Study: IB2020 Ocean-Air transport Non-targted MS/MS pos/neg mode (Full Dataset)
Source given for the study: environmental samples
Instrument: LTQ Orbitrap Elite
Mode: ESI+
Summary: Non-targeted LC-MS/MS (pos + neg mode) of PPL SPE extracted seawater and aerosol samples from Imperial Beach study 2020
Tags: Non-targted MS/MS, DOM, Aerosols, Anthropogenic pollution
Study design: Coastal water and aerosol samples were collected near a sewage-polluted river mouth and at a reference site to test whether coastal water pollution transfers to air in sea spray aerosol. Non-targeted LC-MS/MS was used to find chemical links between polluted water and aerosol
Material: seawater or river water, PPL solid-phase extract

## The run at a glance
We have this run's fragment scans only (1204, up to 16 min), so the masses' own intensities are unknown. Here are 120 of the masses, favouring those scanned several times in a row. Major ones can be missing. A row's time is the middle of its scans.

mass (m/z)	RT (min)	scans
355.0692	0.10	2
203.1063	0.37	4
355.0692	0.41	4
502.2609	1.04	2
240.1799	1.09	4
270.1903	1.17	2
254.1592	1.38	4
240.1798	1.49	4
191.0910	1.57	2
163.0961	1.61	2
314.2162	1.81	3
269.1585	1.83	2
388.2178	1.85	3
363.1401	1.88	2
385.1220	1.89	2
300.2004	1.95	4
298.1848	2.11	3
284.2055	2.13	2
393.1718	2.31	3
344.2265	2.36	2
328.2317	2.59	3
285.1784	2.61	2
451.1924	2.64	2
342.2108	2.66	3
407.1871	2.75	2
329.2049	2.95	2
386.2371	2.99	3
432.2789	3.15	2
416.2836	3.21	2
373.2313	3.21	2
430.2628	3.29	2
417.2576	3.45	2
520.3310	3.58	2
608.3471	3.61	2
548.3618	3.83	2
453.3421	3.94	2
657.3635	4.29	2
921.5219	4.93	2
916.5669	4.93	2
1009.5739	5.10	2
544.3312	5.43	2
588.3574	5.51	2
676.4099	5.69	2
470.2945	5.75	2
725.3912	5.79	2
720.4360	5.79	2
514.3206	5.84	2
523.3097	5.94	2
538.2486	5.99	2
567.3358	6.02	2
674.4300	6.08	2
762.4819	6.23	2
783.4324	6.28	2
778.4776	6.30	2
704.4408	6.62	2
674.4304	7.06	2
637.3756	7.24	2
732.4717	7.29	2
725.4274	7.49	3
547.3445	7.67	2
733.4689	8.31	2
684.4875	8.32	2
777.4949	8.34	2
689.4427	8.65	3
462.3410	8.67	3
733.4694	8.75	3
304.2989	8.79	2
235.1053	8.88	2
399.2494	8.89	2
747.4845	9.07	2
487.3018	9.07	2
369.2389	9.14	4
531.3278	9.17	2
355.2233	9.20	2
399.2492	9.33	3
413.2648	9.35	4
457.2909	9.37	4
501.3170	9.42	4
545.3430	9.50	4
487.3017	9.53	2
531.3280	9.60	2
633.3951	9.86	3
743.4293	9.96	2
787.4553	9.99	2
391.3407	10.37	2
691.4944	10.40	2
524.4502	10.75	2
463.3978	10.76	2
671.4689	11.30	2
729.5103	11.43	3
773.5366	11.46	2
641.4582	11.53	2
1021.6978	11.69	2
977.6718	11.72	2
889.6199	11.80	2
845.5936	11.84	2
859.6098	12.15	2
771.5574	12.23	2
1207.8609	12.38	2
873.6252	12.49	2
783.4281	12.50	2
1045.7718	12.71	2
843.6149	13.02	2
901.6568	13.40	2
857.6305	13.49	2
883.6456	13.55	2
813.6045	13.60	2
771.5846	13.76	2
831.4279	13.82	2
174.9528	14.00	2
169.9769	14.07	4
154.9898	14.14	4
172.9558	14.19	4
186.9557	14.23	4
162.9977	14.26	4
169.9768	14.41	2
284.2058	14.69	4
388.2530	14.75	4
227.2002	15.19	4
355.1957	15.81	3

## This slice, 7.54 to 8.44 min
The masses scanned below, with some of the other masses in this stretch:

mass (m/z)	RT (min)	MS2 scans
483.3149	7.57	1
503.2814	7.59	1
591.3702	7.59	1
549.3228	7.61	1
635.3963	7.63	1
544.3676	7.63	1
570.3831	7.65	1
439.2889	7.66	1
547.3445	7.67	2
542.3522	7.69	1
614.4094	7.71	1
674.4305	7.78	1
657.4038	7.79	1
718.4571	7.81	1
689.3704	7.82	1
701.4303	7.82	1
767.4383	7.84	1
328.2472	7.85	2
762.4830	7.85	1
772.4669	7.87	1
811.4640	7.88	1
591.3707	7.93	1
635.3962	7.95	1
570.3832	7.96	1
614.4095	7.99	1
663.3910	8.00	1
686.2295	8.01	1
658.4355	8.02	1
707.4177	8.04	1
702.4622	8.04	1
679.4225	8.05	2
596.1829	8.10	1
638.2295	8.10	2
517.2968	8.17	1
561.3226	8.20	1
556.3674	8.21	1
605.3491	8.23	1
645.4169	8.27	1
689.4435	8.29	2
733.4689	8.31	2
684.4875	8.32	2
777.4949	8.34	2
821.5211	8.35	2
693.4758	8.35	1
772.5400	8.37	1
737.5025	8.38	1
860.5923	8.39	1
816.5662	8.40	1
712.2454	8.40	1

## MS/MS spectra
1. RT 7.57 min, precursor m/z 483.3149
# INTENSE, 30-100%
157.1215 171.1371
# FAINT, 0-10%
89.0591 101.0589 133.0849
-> Tentative composition C23H47O10+. (p = 0.87). Likely class: Glycerolipids.
Peak assignments:
  89.0591: C4H9O2+
  101.0589: C5H9O2+
  133.0849: C6H13O3+
  157.1215: C9H17O2+
  171.1371: C10H19O2+

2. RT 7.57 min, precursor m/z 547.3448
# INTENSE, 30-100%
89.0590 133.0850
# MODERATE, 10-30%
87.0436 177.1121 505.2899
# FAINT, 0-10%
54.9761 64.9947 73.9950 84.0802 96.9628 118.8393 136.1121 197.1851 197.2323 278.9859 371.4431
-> By mass alone: 133.0850 C6H13O3+, 89.0590 C4H9O2+, 87.0436 C4H7O2+, 84.0802 C5H10N+. Formula: undetermined. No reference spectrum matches.

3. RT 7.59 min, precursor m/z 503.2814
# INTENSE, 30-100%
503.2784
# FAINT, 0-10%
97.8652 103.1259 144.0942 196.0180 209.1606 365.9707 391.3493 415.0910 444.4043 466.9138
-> Tentative composition C23H44NaO10+. This ion alone may not settle the call.

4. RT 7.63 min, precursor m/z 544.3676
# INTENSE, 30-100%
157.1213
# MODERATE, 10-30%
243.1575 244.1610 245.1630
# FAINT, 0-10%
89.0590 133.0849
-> Likely CCCCCCC(=O)OCCOCCOCCOCCOCCOCCOCCOCCOCCO (C25H50O11, [M+NH4]+). (p = 0.74). Likely class: Fatty Acyls.
Candidates for C25H50O11 [M+NH4]+, with the chance of each:
  CCCCCCC(=O)OCCOCCOCCOCCOCCOCCOCCOCCOCCO, p=0.74
  other, p=0.26
Peak assignments:
  89.0590: C4H9O2+ from *CCOCCO
  133.0849: C6H13O3+ from *CCOCCOCCO
  157.1213: C9H17O2+ from *CCOC(=O)CCCCCC
  243.1575: C13H23O4+

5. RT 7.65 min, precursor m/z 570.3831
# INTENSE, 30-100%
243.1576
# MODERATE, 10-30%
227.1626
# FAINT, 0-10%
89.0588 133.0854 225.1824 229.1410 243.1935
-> By mass alone: 133.0854 C6H13O3+, 89.0588 C4H9O2+. Formula: undetermined. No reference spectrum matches.

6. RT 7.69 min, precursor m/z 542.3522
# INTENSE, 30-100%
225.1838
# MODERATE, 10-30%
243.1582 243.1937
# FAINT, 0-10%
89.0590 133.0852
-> Likely formula C25H48O11 ([M+NH4]+, ion C25H52NO11+). (p = 0.80).
Peak assignments:
  89.0590: C4H9O2+
  133.0852: C6H13O3+
  225.1838: C14H25O2+
  243.1582: C13H23O4+
  243.1937: C14H27O3+

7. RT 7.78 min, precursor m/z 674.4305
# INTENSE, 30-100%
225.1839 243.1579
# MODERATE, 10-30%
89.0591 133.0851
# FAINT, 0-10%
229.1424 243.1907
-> Likely formula C31H60O14 ([M+NH4]+, ion C31H64NO14+). (p = 0.80).
Peak assignments:
  89.0591: C4H9O2+
  133.0851: C6H13O3+
  225.1839: C14H25O2+
  229.1424: C12H21O4+
  243.1579: C13H23O4+

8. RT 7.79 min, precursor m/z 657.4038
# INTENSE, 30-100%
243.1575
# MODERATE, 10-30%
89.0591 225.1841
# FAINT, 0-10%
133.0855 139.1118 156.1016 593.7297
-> Appears at about the same time as scan 7, and the two masses fit one molecule, C31H60O14, as [M+NH4]+ there and [M+H]+ here. The ion is then C31H61O14+.
Peak assignments:
  89.0591: C4H9O2+
  133.0855: C6H13O3+
  139.1118: C9H15O+
  225.1841: C14H25O2+
  243.1575: C13H23O4+

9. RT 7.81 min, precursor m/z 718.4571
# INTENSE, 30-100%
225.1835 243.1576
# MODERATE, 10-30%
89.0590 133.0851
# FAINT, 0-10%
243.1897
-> Likely formula C33H64O15 ([M+NH4]+, ion C33H68NO15+). (p = 0.86).
Peak assignments:
  89.0590: C4H9O2+
  133.0851: C6H13O3+
  225.1835: C14H25O2+
  243.1576: C13H23O4+

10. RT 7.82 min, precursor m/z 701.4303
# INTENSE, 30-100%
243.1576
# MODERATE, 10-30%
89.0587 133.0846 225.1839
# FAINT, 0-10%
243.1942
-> Comes out with scan 9, and the two masses fit one molecule, C33H64O15, as [M+NH4]+ there and [M+H]+ here. So this ion is probably C33H65O15+.
Peak assignments:
  89.0587: C4H9O2+
  133.0846: C6H13O3+
  225.1839: C14H25O2+
  243.1576: C13H23O4+
  243.1942: C14H27O3+

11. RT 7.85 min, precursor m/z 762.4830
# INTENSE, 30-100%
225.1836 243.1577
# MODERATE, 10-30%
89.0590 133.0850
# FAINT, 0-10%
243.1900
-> Tentative composition C35H72NO16+. (p = 0.64).
Peak assignments:
  89.0590: C4H9O2+
  133.0850: C6H13O3+
  225.1836: C14H25O2+
  243.1577: C13H23O4+

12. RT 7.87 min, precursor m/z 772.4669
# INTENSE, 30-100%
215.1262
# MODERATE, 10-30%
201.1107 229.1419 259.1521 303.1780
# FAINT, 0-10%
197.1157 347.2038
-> Tentative composition C36H70NO16+. (p = 0.54).
Candidates for C36H66O16 [M+NH4]+, with the chance of each:
  O=C(O)CCCCCCCC(=O)OCCOCCOCCOCCOCCOCCOCCOCCOCCOC(=O)CCCCCCCC(=O)O (in silico), p=0.15
  other, p=0.85
Peak assignments:
  197.1157: C11H17O3+
  201.1107: C10H17O4+
  215.1262: C11H19O4+
  229.1419: C12H21O4+
  259.1521: C13H23O5+
  303.1780: C15H27O6+
  347.2038: C17H31O7+

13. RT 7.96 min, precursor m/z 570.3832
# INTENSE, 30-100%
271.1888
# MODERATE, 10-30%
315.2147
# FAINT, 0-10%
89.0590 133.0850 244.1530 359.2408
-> By mass alone: 133.0850 C6H13O3+, 89.0590 C4H9O2+. Formula: undetermined. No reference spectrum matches.

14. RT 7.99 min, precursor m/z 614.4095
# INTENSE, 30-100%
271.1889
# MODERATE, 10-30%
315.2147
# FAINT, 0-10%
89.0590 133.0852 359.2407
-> By mass alone: 133.0852 C6H13O3+, 89.0590 C4H9O2+. Formula: undetermined. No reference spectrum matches.

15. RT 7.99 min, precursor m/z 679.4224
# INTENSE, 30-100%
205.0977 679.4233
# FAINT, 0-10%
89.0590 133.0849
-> Tentative composition C32H64NaO13+. This ion alone may not settle the call. (p = 0.69).
Peak assignments:
  89.0590: C4H9O2+
  133.0849: C6H13O3+
  679.4233: C32H64NaO13+ precursor

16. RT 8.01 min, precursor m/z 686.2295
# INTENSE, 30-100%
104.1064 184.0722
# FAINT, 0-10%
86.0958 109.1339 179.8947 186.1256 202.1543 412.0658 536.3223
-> By mass alone: 104.1064 C5H14NO+, 86.0958 C5H12N+. Formula: undetermined. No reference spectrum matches.

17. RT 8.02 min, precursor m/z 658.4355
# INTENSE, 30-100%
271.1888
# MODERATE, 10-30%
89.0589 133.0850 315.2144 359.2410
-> Tentative composition C31H64NO13+. The call may need more than this one scan. (p = 0.64).
Peak assignments:
  89.0589: C4H9O2+
  133.0850: C6H13O3+
  271.1888: C15H27O4+
  315.2144: C17H31O5+
  359.2410: C19H35O6+

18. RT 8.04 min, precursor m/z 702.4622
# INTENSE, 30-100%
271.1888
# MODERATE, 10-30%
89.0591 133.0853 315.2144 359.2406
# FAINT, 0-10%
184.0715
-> By mass alone: 133.0853 C6H13O3+, 89.0591 C4H9O2+. Formula: undetermined. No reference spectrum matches.

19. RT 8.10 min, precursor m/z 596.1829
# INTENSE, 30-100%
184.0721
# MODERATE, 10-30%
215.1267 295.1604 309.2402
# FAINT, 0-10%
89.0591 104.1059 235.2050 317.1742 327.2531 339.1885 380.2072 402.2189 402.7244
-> By mass alone: 104.1059 C5H14NO+, 89.0591 C4H9O2+. Formula: undetermined. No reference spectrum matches.

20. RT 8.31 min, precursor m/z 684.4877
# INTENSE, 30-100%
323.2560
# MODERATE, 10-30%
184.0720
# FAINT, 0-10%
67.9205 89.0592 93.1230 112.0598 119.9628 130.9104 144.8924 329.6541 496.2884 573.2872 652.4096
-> By mass alone: 89.0592 C4H9O2+. Ranked ion formulas (unconfirmed): C34H70NO12+ 0.12. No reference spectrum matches.

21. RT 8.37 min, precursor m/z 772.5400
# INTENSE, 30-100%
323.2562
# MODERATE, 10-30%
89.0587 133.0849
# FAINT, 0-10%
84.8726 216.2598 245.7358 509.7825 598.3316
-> By mass alone: 133.0849 C6H13O3+, 89.0587 C4H9O2+. Formula: undetermined. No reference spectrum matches.

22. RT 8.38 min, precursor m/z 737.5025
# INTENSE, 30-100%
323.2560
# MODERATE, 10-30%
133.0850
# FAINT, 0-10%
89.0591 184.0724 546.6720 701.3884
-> By mass alone: 133.0850 C6H13O3+, 89.0591 C4H9O2+. Formula: undetermined. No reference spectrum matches.

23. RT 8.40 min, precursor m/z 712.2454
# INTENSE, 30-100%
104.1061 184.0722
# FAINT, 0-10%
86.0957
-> By mass alone: 104.1061 C5H14NO+, 86.0957 C5H12N+. Formula: undetermined. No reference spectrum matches.

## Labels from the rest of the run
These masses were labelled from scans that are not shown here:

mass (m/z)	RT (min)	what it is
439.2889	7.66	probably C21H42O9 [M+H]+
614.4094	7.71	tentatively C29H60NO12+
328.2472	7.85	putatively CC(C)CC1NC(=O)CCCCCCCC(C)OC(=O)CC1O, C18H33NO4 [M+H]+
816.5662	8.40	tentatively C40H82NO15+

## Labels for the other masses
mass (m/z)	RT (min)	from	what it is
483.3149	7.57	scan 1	tentatively C23H47O10+
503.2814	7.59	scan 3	tentatively C23H44NaO10+
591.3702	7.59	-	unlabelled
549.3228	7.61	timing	probably [M+Na]+ of the molecule that gives 544.3676 (likely CCCCCCC(=O)OCCOCCOCCOCCOCCOCCOCCOCCOCCO), usually a lab contaminant
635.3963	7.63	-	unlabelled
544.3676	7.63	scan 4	likely CCCCCCC(=O)OCCOCCOCCOCCOCCOCCOCCOCCOCCO, C25H50O11 [M+NH4]+, usually a lab contaminant
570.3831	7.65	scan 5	unlabelled
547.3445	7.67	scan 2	unlabelled
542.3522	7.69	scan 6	probably C25H48O11 [M+NH4]+
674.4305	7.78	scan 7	probably C31H60O14 [M+NH4]+
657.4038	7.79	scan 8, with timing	probably [M+H]+ of the molecule that gives 674.4305 (C31H60O14)
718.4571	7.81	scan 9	probably C33H64O15 [M+NH4]+
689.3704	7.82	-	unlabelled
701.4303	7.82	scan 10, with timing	probably [M+H]+ of the molecule that gives 718.4571 (C33H64O15)
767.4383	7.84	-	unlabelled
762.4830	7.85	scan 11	tentatively C35H72NO16+
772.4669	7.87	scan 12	tentatively C36H70NO16+
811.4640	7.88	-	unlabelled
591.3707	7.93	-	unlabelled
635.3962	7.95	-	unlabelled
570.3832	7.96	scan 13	unlabelled
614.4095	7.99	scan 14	unlabelled
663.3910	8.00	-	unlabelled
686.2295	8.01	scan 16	unlabelled
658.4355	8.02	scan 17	tentatively C31H64NO13+
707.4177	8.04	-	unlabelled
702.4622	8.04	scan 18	unlabelled
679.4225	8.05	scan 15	tentatively C32H64NaO13+
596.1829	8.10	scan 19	unlabelled
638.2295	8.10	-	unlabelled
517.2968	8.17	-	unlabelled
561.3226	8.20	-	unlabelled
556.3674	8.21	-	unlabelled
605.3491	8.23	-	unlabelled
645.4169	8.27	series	probably a PEG-type polymer or detergent, in a series 44.026 Da apart in neutral mass
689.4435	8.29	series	probably a PEG-type polymer or detergent, in a series 44.026 Da apart in neutral mass
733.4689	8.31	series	probably a PEG-type polymer or detergent, in a series 44.026 Da apart in neutral mass
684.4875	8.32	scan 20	unlabelled
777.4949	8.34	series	probably a PEG-type polymer or detergent, in a series 44.026 Da apart in neutral mass
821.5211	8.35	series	probably a PEG-type polymer or detergent, in a series 44.026 Da apart in neutral mass
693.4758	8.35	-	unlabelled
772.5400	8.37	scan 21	unlabelled
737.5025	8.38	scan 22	unlabelled
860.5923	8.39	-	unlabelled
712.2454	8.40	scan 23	unlabelled

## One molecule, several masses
- At 7.63 min, 2 masses probably come from one molecule, likely CCCCCCC(=O)OCCOCCOCCOCCOCCOCCOCCOCCOCCO (C25H50O11), usually a lab contaminant: 544.3676 [M+NH4]+ and 549.3228 [M+Na]+.
- At 7.78 min, 2 masses probably come from one molecule, C31H60O14: 674.4305 [M+NH4]+ and 657.4038 [M+H]+.
- At 7.81 min, 2 masses probably come from one molecule, C33H64O15: 718.4571 [M+NH4]+ and 701.4303 [M+H]+.